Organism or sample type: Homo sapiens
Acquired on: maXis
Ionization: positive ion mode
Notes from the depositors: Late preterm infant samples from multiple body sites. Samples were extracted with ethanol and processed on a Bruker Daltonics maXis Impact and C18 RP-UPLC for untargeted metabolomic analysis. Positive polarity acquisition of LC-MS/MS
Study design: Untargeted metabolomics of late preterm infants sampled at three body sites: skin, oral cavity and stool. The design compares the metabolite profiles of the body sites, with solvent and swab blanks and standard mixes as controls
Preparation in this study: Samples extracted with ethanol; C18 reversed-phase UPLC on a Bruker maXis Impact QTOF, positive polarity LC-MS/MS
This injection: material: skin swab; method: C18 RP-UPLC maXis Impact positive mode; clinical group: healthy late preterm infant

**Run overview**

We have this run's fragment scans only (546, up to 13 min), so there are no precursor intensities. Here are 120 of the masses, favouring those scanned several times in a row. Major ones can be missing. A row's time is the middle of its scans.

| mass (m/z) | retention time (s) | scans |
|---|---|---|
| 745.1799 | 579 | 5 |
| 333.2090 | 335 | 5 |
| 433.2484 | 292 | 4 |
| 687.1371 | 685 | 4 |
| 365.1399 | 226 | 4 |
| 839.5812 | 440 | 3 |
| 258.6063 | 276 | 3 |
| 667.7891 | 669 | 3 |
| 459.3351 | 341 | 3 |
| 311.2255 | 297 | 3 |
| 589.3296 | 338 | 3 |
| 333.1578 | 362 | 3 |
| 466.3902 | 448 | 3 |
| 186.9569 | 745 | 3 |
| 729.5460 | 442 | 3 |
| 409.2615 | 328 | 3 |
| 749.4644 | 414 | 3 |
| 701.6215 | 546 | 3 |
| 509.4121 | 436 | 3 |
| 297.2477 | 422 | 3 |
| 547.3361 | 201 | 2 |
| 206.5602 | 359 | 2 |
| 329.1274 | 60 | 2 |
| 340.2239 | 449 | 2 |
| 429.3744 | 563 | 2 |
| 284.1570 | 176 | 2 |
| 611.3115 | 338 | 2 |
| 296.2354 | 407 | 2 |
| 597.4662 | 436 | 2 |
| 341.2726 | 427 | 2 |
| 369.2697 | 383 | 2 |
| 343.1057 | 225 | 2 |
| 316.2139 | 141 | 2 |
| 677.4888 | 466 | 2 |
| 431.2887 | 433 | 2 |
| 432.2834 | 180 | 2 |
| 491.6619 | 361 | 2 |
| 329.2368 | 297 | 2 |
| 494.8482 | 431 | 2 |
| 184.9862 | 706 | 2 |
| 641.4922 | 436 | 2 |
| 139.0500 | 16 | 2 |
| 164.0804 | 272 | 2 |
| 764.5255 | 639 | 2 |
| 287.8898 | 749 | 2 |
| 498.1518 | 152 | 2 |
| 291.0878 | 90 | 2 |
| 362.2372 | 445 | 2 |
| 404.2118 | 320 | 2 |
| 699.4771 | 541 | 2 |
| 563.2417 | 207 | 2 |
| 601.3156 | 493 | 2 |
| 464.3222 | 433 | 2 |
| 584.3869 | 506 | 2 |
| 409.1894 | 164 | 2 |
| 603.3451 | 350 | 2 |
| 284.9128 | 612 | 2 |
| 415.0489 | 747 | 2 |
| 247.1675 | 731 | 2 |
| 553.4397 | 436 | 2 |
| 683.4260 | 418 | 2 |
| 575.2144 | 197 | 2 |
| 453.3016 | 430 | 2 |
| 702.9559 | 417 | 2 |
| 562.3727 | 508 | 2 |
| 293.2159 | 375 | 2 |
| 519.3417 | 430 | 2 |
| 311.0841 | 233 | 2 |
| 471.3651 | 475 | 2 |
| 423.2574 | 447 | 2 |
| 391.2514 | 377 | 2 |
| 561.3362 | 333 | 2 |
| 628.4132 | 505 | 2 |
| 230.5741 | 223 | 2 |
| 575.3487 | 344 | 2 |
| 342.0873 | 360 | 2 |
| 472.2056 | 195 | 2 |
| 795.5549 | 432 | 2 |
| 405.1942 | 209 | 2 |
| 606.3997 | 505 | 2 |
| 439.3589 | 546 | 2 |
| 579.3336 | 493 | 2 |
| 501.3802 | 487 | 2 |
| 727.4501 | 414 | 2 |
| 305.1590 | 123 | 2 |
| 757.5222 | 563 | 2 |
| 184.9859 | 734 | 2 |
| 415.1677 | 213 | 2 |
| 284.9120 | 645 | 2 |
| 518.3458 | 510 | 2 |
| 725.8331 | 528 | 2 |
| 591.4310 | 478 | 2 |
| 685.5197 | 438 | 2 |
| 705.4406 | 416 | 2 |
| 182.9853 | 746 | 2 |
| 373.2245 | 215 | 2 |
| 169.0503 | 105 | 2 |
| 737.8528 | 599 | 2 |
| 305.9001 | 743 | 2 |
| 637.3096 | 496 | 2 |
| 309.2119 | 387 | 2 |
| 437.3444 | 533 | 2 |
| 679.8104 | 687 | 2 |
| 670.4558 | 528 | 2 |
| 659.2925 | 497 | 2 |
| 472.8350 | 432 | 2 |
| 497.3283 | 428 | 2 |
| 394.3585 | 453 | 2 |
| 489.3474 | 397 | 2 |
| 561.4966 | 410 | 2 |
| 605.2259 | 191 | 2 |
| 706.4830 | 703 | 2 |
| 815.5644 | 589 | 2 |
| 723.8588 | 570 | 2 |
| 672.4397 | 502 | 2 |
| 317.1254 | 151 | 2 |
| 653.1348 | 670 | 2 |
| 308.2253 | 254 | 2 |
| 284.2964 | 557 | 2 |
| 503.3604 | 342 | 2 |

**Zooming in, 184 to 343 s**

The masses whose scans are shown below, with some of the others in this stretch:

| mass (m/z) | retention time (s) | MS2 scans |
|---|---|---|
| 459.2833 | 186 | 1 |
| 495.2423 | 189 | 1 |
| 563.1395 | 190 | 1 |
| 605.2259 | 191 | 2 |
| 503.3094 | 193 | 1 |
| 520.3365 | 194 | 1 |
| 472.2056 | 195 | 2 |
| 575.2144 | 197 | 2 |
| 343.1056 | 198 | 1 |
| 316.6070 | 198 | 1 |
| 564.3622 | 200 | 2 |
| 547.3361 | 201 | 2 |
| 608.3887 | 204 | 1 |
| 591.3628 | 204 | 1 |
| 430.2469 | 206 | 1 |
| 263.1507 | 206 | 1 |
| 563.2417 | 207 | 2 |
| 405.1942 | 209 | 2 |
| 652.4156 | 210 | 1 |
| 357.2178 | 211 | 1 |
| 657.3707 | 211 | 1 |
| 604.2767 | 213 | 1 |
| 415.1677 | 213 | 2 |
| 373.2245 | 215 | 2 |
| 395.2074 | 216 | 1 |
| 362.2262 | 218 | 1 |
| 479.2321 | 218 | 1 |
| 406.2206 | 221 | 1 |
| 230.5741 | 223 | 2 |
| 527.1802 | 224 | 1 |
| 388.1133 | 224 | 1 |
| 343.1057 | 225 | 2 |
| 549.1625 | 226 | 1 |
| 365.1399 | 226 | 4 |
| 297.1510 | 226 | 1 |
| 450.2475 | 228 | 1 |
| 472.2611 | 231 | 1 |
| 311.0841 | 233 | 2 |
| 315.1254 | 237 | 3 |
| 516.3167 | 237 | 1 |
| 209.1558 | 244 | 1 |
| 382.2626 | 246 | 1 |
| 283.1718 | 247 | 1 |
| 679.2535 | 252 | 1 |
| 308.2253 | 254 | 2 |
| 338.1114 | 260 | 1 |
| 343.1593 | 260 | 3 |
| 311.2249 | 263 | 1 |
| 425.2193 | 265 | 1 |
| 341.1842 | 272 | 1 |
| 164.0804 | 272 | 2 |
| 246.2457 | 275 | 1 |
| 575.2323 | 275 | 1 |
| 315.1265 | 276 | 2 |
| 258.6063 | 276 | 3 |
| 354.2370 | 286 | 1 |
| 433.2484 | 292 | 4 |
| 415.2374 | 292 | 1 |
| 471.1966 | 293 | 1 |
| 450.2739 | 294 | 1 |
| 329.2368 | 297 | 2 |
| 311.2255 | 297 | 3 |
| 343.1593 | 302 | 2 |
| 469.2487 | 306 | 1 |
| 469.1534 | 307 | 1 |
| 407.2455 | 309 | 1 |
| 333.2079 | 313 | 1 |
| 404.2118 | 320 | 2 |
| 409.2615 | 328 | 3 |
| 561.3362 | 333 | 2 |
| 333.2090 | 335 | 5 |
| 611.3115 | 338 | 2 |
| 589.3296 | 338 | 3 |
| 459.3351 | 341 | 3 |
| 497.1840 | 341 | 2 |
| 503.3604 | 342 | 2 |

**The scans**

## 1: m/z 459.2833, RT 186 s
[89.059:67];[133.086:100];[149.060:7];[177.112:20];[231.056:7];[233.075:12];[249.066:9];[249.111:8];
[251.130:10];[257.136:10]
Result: [M+H]+ of C20H42O11, probably decaethylene glycol, OCCOCCOCCOCCOCCOCCOCCOCCOCCOCCO. Estimated probability 0.83. Likely class: Organooxygen compounds.
Chance of each structure for C20H42O11 [M+H]+:
decaethylene glycol, OCCOCCOCCOCCOCCOCCOCCOCCOCCOCCO (0.83)
other (0.17)
Assigned peaks:
89.059 C4H9O2+ (piece *CCOCCO)
133.086 C6H13O3+ (piece *CCOCCOCCO)
149.060 C9H9O2+
177.112 C8H17O4+ (piece *CCOCCOCCOCCO)
249.111 C14H17O4+
251.130 C14H19O4+

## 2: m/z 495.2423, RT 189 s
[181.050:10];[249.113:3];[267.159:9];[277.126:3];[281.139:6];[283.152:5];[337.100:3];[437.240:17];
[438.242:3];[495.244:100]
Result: Best ion formula, uncertain: C20H40NaO12+. A better scan would help confirm this. Estimated probability 0.73.
Assigned peaks:
283.152 C13H24NaO5+
495.244 precursor

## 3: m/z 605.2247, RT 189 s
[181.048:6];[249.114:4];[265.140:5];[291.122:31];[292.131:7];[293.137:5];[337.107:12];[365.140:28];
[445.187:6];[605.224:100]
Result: Best ion formula, uncertain: C28H38NaO13+. Estimated probability 0.51.
Chance of each structure for C28H38O13 [M+Na]+:
Lyoniresinol 9'-glucoside, COc1cc(C2c3c(cc(OC)c(O)c3OC)CC(CO)C2COC2OC(CO)C(O)C(O)C2O)cc(OC)c1O (0.21)
other (0.79)
Assigned peaks:
249.114 C14H17O4+
265.140 C13H22NaO4+
337.107 C18H18NaO5+
605.224 precursor

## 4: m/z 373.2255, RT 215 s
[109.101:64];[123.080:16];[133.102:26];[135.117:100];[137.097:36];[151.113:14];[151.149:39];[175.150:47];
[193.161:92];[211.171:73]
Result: C19H32O7, [M+H]+, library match (level 2). SMILES CC1=C(CCC(C)OC2OC(CO)C(O)C(O)C2O)C(C)(C)CC(=O)C1 Stereochemistry is not determined.
Assigned peaks:
109.101 C8H13+
123.080 C8H11O+
133.102 C10H13+
135.117 C10H15+
137.097 C9H13O+
151.113 C10H15O+
151.149 C11H19+
175.150 C13H19+
193.161 C13H21O+
211.171 C13H23O2+

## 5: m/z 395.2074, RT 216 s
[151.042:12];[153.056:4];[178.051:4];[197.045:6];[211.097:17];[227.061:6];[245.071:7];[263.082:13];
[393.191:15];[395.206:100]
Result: Appears at about the same time as scan 4, and together they fit one molecule, C19H32O7, as [M+H]+ there and [M+Na]+ here. That would make the ion C19H32NaO7+.

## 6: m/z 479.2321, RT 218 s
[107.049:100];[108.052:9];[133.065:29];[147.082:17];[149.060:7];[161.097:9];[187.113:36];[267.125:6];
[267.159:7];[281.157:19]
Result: [M+H]+ of C25H34O9; a weak lead is OCC1OC(OC(CCc2ccc(O)cc2)CC(O)CCc2ccc(O)cc2)C(O)C(O)C1O or something close to it. Estimated probability 0.58.
Assigned peaks:
107.049 C7H7O+
133.065 C9H9O+
147.082 C10H11O+
149.060 C9H9O2+
161.097 C11H13O+
187.113 C13H15O+
267.125 C14H19O5+
267.159 C15H23O4+

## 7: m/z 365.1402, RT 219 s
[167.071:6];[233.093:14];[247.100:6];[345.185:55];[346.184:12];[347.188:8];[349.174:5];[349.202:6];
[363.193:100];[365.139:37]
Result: Best ion formula, uncertain: C20H22NaO5+. A better scan would help confirm this. Some main peaks are unassigned, so the spectrum may be mixed.

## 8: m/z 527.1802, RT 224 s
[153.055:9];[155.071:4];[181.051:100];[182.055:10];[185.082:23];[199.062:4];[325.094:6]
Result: [M+H]+ of C24H30O13; a weak lead is COc1cc(C(=O)OCC2OC(Oc3cc(OC)c(OC)c(OC)c3)C(O)C(O)C2O)cc(OC)c1O or something close to it. Estimated probability 0.53. Likely class: Tannins.
Chance of each structure for C24H30O13 [M+H]+:
COc1cc(C(=O)OCC2OC(Oc3cc(OC)c(OC)c(OC)c3)C(O)C(O)C2O)cc(OC)c1O (0.12)
COc1cc(OC)c(OC2OC(COC(=O)c3cc(OC)c(O)c(OC)c3)C(O)C(O)C2O)c(OC)c1 (in silico) (0.04)
other (0.84)
Assigned peaks:
153.055 C8H9O3+
155.071 C8H11O3+
181.051 C9H9O4+
185.082 C9H13O4+
199.062 C9H11O5+
325.094 C15H17O8+

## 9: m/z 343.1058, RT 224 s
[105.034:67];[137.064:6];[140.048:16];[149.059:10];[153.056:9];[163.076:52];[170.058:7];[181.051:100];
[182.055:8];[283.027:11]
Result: [M+H-H2O]+ of C15H20O10; a weak lead is COc1cc(C(=O)OCC2OC(O)C(O)C(O)C2O)cc(OC)c1O or something close to it. Estimated probability 0.51.
Chance of each structure for C15H20O10 [M+H-H2O]+:
COc1cc(C(=O)OCC2OC(O)C(O)C(O)C2O)cc(OC)c1O (0.30)
Benzoic acid + 1O, 2MeO, O-Hex, COc1cc(C(=O)OC2OC(CO)C(O)C(O)C2O)cc(OC)c1O (0.08)
COc1cc(C(=O)OC2C(O)OC(CO)C(O)C2O)cc(OC)c1O (0.05)
COc1cc(C(=O)OC2C(O)C(O)OC(CO)C2O)cc(OC)c1O (in silico) (0.04)
other (0.53)
Assigned peaks:
105.034 C7H5O+
149.059 C9H9O2+
153.056 C8H9O3+
163.076 C10H11O2+
181.051 C9H9O4+

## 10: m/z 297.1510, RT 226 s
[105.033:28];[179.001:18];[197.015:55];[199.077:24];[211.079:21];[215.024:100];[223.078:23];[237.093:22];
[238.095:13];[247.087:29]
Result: Ion formula C19H21O3+; adduct and structure open. A better scan would help confirm this. Some main peaks are unassigned, so the spectrum may be mixed.

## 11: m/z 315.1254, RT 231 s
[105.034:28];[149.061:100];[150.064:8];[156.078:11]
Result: [M+H]+ of C18H18O5; probably Diethylene glycol dibenzoate, O=C(OCCOCCOC(=O)c1ccccc1)c1ccccc1 or a near isomer. Estimated probability 0.87.
Chance of each structure for C18H18O5 [M+H]+:
Diethylene glycol dibenzoate, O=C(OCCOCCOC(=O)c1ccccc1)c1ccccc1 (0.47)
other (0.53)
Assigned peaks:
105.034 C7H5O+
149.061 C9H9O2+

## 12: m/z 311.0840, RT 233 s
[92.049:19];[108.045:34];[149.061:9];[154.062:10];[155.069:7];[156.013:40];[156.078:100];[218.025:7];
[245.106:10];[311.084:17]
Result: [M+H]+ of C12H14N4O4S; best candidate, uncertain: Sulfadimethoxine, COc1cc(NS(=O)(=O)c2ccc(N)cc2)nc(OC)n1. A better scan would help confirm this. Estimated probability 0.62.
Chance of each structure for C12H14N4O4S [M+H]+:
Sulfadimethoxine, COc1cc(NS(=O)(=O)c2ccc(N)cc2)nc(OC)n1 (0.62)
sulphamoprine, COc1cc(OC)nc(NS(=O)(=O)c2ccc(N)cc2)n1 (0.07)
Sulfadoxine, COc1ncnc(NS(=O)(=O)c2ccc(N)cc2)c1OC (0.04)
other (0.27)
Assigned peaks:
92.049 C6H6N+
108.045 C6H6NO+
149.061 C9H9O2+
154.062 C6H8N3O2+
156.013 C6H6NO2S+
156.078 C6H10N3O2+
245.106 C12H13N4O2+ (loss of H2O2S)
311.084 precursor

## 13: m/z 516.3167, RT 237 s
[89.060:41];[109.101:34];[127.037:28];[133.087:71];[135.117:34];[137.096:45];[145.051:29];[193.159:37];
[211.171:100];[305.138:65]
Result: Best ion formula, uncertain: C26H46NO9+. A better scan would help confirm this. Estimated probability 0.72.
Assigned peaks:
89.060 C4H9O2+
109.101 C8H13+
127.037 C6H7O3+
133.087 C6H13O3+
135.117 C10H15+
137.096 C9H13O+
145.051 C6H9O4+
193.159 C13H21O+
211.171 C13H23O2+

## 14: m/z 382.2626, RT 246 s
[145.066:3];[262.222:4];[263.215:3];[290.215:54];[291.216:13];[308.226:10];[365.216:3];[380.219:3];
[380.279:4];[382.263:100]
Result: Best ion formula, uncertain: C21H36NO5+. Estimated probability 0.67.
Chance of each structure for C21H35NO5 [M+H]+:
2,3-dihydroxypropyl 4-(11-hydroxyundecylamino)benzoate, O=C(OCC(O)CO)c1ccc(NCCCCCCCCCCCO)cc1 (0.15)
other (0.85)
Assigned peaks:
145.066 C10H9O+
290.215 C18H28NO2+ (loss of C3H8O3)
308.226 C18H30NO3+ (loss of C3H6O2)
382.263 precursor

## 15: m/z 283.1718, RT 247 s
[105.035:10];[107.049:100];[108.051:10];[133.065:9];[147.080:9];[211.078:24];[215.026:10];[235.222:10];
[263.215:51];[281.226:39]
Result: Best ion formula, uncertain: C19H23O2+. A better scan would help confirm this. Estimated probability 0.72.
Assigned peaks:
105.035 C7H5O+
107.049 C7H7O+
133.065 C9H9O+
147.080 C10H11O+
211.078 C14H11O2+ (loss of C5H12)

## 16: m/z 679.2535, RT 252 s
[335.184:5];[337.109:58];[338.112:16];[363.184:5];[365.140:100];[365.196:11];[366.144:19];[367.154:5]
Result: Ranked ion formulas (unconfirmed): C40H39O10+ 0.20. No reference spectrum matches.

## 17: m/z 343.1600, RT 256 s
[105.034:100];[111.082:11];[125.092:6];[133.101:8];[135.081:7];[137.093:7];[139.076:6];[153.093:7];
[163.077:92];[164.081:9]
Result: Best ion formula, uncertain: C18H20FN4O2+. A better scan would help confirm this. Estimated probability 0.73.
Assigned peaks:
111.082 C7H11O+
139.076 C8H11O2+
153.093 C9H13O2+
163.077 C10H11O2+

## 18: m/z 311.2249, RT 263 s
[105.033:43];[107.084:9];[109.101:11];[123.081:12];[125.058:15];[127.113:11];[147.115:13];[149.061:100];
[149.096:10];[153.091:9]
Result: Ion formula C18H31O4+; adduct and structure open. A better scan would help confirm this. Estimated probability 0.96.
Assigned peaks:
105.033 C7H5O+
107.084 C8H11+
109.101 C8H13+
123.081 C8H11O+
125.058 C7H9O2+
127.113 C8H15O+
149.061 C9H9O2+
149.096 C10H13O+
153.091 C9H13O2+

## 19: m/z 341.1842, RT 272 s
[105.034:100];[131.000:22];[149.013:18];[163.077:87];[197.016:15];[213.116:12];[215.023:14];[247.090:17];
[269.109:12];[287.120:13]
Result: Formula: undetermined. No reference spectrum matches.

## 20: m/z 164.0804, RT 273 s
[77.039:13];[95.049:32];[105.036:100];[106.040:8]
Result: Best ion formula, uncertain: C10H11O2+. The selected precursor is its M+1 isotope peak.

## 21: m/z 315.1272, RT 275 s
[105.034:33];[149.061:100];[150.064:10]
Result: [M+H]+ of C18H18O5; probably Diethylene glycol dibenzoate, O=C(OCCOCCOC(=O)c1ccccc1)c1ccccc1 or a near isomer. Estimated probability 0.89.
Chance of each structure for C18H18O5 [M+H]+:
Diethylene glycol dibenzoate, O=C(OCCOCCOC(=O)c1ccccc1)c1ccccc1 (0.48)
other (0.52)
Assigned peaks:
105.034 C7H5O+
149.061 C9H9O2+

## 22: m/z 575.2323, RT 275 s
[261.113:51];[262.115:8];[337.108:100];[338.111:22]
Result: Best ion formula, uncertain: C31H36NaO9+. Estimated probability 0.60.

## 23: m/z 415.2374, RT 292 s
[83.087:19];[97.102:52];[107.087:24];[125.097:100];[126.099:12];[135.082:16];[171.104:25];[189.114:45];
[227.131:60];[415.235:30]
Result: Best ion formula, uncertain: C21H35O8+. Estimated probability 0.67.
Assigned peaks:
83.087 C6H11+
97.102 C7H13+
107.087 C8H11+
125.097 C8H13O+
135.082 C9H11O+
189.114 C9H17O4+
415.235 precursor

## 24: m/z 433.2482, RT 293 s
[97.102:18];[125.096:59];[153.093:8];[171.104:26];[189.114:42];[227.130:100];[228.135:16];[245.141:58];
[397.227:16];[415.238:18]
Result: Probably not a sample metabolite as such: magnesium adduct ion, MgC18H39N3O5S+. Estimated probability 0.54.

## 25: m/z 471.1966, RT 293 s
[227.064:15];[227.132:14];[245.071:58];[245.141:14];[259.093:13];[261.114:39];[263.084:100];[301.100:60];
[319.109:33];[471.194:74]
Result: Best ion formula, uncertain: C24H32NaO8+. A better scan would help confirm this. Some main peaks are unassigned, so the spectrum may be mixed.

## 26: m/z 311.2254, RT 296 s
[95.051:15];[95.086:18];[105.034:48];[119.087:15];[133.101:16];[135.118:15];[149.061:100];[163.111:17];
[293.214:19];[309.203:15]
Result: Best ion formula, uncertain: C18H31O4+. A better scan would help confirm this. Estimated probability 0.88.
Assigned peaks:
95.051 C6H7O+
95.086 C7H11+
105.034 C7H5O+
119.087 C9H11+
133.101 C10H13+
135.118 C10H15+
149.061 C9H9O2+
163.111 C11H15O+
293.214 C18H29O3+ (loss of H2O)

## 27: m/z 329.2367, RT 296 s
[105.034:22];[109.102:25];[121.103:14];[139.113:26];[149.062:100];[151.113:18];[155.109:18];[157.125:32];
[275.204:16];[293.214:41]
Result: Tentatively the lipid FA 18:2;O3 (C18H32O5, [M+H]+). Estimated probability 0.57.
Assigned peaks:
105.034 C7H5O+
109.102 C8H13+
121.103 C9H13+
139.113 C9H15O+
149.062 C9H9O2+
151.113 C10H15O+
157.125 C9H17O2+
275.204 C18H27O2+ (loss of 3 H2O)
293.214 C18H29O3+ (loss of 2 H2O)

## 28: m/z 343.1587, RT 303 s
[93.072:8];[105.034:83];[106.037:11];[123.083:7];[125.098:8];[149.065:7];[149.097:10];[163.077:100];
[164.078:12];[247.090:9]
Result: [M+H]+ of C20H22O5; best candidate, uncertain: Di(propylene glycol) dibenzoate, CC(COCC(C)OC(=O)c1ccccc1)OC(=O)c1ccccc1. Estimated probability 0.58. Likely class: Benzene and substituted derivatives.
Chance of each structure for C20H22O5 [M+H]+:
Di(propylene glycol) dibenzoate, CC(COCC(C)OC(=O)c1ccccc1)OC(=O)c1ccccc1 (0.58)
2-(2-benzoyloxypropoxy)propyl benzoate, CC(COC(=O)c1ccccc1)OCC(C)OC(=O)c1ccccc1 (0.11)
3-(3-benzoyloxypropoxy)propyl benzoate, O=C(OCCCOCCCOC(=O)c1ccccc1)c1ccccc1 (0.10)
2-(1-benzoyloxypropan-2-yloxy)propyl benzoate, CC(COC(=O)c1ccccc1)OC(C)COC(=O)c1ccccc1 (0.09)
other (0.12)
Assigned peaks:
93.072 C7H9+
105.034 C7H5O+
123.083 C8H11O+
125.098 C8H13O+
149.097 C10H13O+
163.077 C10H11O2+

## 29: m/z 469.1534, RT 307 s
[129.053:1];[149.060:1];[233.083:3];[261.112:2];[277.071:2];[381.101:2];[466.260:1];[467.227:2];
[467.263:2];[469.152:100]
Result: Likely formula C23H26O9 ([M+Na]+, ion C23H26NaO9+). A better scan would help confirm this. Estimated probability 0.73.
Chance of each structure for C23H26O9 [M+Na]+:
O=C(OCCOCCOC(=O)c1ccccc1C(=O)OCCOCCO)c1ccccc1 (in silico) (0.16)
other (0.84)
Assigned peaks:
149.060 C9H9O2+
233.083 C13H13O4+
381.101 C21H17O7+
469.152 precursor

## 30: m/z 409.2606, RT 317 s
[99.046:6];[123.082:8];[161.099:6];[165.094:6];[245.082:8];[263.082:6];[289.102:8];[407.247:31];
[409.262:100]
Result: Best ion formula, uncertain: C23H37O6+. A better scan would help confirm this.

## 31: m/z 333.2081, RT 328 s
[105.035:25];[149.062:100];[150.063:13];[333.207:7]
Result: Likely formula C20H28O4 ([M+H]+, ion C20H29O4+). A better scan would help confirm this. Estimated probability 0.72.
Assigned peaks:
105.035 C7H5O+
149.062 C9H9O2+
333.207 precursor

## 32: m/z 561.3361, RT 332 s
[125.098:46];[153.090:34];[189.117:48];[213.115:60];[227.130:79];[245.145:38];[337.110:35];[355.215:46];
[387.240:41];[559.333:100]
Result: Small ions: 125.098 C8H13O+. Formula: undetermined. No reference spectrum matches.

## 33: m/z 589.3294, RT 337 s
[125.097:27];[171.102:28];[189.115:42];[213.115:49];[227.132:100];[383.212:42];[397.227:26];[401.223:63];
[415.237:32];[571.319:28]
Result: Best ion formula, uncertain: C29H49O12+. This ion alone may not settle the call.

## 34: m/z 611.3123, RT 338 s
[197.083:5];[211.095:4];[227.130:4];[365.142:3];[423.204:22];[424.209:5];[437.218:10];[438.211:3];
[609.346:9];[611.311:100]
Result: Best ion formula, uncertain: C29H48NaO12+.
Assigned peaks:
197.083 C10H13O4+
227.130 C12H19O4+
611.311 precursor

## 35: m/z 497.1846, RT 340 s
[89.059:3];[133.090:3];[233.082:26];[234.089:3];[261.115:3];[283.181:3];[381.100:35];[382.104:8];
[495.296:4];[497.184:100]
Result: Best ion formula, uncertain: C25H30NaO9+. A better scan would help confirm this.

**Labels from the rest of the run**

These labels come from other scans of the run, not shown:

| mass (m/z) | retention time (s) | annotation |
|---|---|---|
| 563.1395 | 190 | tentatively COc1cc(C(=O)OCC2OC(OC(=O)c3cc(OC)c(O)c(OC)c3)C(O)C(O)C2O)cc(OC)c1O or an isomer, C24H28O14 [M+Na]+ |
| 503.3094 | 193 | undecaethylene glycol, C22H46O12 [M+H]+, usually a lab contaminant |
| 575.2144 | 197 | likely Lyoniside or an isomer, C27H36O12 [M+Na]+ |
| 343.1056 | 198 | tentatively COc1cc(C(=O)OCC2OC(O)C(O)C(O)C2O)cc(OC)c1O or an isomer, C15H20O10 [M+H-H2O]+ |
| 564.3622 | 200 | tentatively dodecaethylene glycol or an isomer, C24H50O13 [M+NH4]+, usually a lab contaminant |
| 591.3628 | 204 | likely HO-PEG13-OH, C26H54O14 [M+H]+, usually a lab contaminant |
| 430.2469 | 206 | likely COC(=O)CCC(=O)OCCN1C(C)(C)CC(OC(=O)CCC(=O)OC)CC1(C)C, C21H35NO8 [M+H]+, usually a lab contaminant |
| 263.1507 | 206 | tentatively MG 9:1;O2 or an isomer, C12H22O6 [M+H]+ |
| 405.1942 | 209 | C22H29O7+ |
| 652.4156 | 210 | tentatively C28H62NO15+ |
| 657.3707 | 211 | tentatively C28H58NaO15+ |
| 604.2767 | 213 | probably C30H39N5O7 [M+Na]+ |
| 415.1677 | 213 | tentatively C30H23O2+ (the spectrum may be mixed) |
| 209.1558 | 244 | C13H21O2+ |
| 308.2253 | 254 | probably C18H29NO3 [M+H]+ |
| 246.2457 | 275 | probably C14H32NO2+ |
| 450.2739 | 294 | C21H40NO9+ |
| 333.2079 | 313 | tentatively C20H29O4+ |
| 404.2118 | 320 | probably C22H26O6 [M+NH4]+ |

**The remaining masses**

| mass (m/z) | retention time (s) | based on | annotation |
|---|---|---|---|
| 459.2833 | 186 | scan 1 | likely decaethylene glycol, C20H42O11 [M+H]+, usually a lab contaminant |
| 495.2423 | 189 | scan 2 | tentatively C20H40NaO12+ |
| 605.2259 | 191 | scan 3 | tentatively C28H38NaO13+ |
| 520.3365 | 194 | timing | probably [M+NH4]+ of the molecule that gives 503.3094 (undecaethylene glycol), usually a lab contaminant |
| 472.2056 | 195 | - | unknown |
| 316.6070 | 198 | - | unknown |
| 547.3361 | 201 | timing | probably [M+H]+ of the molecule that gives 564.3622 (tentatively dodecaethylene glycol or an isomer), usually a lab contaminant |
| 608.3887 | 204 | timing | probably [M+NH4]+ of the molecule that gives 591.3628 (likely HO-PEG13-OH), usually a lab contaminant |
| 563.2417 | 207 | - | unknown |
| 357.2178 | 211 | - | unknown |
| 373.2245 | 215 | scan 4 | putatively CC1=C(CCC(C)OC2OC(CO)C(O)C(O)C2O)C(C)(C)CC(=O)C1 or an isomer, C19H32O7 [M+H]+ |
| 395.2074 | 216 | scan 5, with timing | probably [M+Na]+ of the molecule that gives 373.2245 (C19H32O7) |
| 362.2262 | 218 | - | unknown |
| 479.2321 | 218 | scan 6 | tentatively OCC1OC(OC(CCc2ccc(O)cc2)CC(O)CCc2ccc(O)cc2)C(O)C(O)C1O or an isomer, C25H34O9 [M+H]+ |
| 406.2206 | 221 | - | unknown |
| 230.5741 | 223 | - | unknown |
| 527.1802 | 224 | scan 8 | tentatively COc1cc(C(=O)OCC2OC(Oc3cc(OC)c(OC)c(OC)c3)C(O)C(O)C2O)cc(OC)c1O or an isomer, C24H30O13 [M+H]+ |
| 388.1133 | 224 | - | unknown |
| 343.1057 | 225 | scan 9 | tentatively COc1cc(C(=O)OCC2OC(O)C(O)C(O)C2O)cc(OC)c1O or an isomer, C15H20O10 [M+H-H2O]+ |
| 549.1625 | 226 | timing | probably [M+Na]+ of the molecule that gives 527.1802 (C24H30O13) |
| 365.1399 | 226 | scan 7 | tentatively C20H22NaO5+ (the spectrum may be mixed) |
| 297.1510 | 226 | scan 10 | probably C19H21O3+ (the spectrum may be mixed) |
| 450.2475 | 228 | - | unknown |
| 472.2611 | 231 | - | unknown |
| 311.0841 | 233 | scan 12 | tentatively Sulfadimethoxine, C12H14N4O4S [M+H]+, often an added standard |
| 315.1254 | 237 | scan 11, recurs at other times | likely Diethylene glycol dibenzoate or an isomer, C18H18O5 [M+H]+, usually a lab contaminant (perhaps background, or a peak's tail) |
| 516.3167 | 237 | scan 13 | tentatively C26H46NO9+ |
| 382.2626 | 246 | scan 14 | tentatively C21H36NO5+ |
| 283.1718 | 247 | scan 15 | tentatively C19H23O2+ |
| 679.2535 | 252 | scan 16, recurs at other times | unknown (perhaps background, or a peak's tail) |
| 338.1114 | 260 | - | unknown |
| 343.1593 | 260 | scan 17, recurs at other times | tentatively C18H20FN4O2+ (perhaps background, or a peak's tail) |
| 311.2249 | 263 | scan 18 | probably C18H31O4+ |
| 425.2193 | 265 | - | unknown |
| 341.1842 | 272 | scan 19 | unknown |
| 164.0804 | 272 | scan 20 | perhaps an isotope peak of C10H11O2+ |
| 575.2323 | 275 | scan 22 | tentatively C31H36NaO9+ |
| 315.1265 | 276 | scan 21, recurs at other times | likely Diethylene glycol dibenzoate or an isomer, C18H18O5 [M+H]+, usually a lab contaminant (perhaps background, or a peak's tail) |
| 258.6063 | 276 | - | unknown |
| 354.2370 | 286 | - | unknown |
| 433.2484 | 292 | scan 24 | probably a magnesium adduct ion |
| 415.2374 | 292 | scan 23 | tentatively C21H35O8+ |
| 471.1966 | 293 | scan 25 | tentatively C24H32NaO8+ (the spectrum may be mixed) |
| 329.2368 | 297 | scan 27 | tentatively FA 18:2;O3, C18H32O5 [M+H]+ |
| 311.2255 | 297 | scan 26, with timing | probably [M+H-H2O]+ of the molecule that gives 329.2368 (tentatively FA 18:2;O3) |
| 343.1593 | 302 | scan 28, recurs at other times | tentatively Di(propylene glycol) dibenzoate, C20H22O5 [M+H]+, usually a lab contaminant (perhaps background, or a peak's tail) |
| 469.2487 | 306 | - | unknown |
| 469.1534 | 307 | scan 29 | probably C23H26O9 [M+Na]+ |
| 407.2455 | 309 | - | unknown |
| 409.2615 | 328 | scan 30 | tentatively C23H37O6+ |
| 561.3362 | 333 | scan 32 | unknown |
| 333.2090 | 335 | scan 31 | probably C20H28O4 [M+H]+ |
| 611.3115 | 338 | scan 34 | tentatively C29H48NaO12+ |
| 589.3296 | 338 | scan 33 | tentatively C29H49O12+ |
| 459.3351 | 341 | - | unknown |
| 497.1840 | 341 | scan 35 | tentatively C25H30NaO9+ |
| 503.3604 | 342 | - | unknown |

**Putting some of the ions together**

- At 193 s, 2 masses probably come from one molecule, undecaethylene glycol (C22H46O12), usually a lab contaminant: 503.3094 [M+H]+ and 520.3365 [M+NH4]+.
- At 200 s, 2 masses probably come from one molecule, tentatively dodecaethylene glycol or an isomer (C24H50O13), usually a lab contaminant: 564.3622 [M+NH4]+ and 547.3361 [M+H]+.
- At 204 s, 2 masses probably come from one molecule, likely HO-PEG13-OH (C26H54O14), usually a lab contaminant: 591.3628 [M+H]+ and 608.3887 [M+NH4]+.
- At 215 s, 2 masses probably come from one molecule, putatively CC1=C(CCC(C)OC2OC(CO)C(O)C(O)C2O)C(C)(C)CC(=O)C1 or an isomer (C19H32O7): 373.2245 [M+H]+ and 395.2074 [M+Na]+.
- At 224 s, 2 masses probably come from one molecule, tentatively COc1cc(C(=O)OCC2OC(Oc3cc(OC)c(OC)c(OC)c3)C(O)C(O)C2O)cc(OC)c1O or an isomer (C24H30O13): 527.1802 [M+H]+ and 549.1625 [M+Na]+.
- At 297 s, 2 masses probably come from one molecule, tentatively FA 18:2;O3 (C18H32O5): 329.2368 [M+H]+ and 311.2255 [M+H-H2O]+.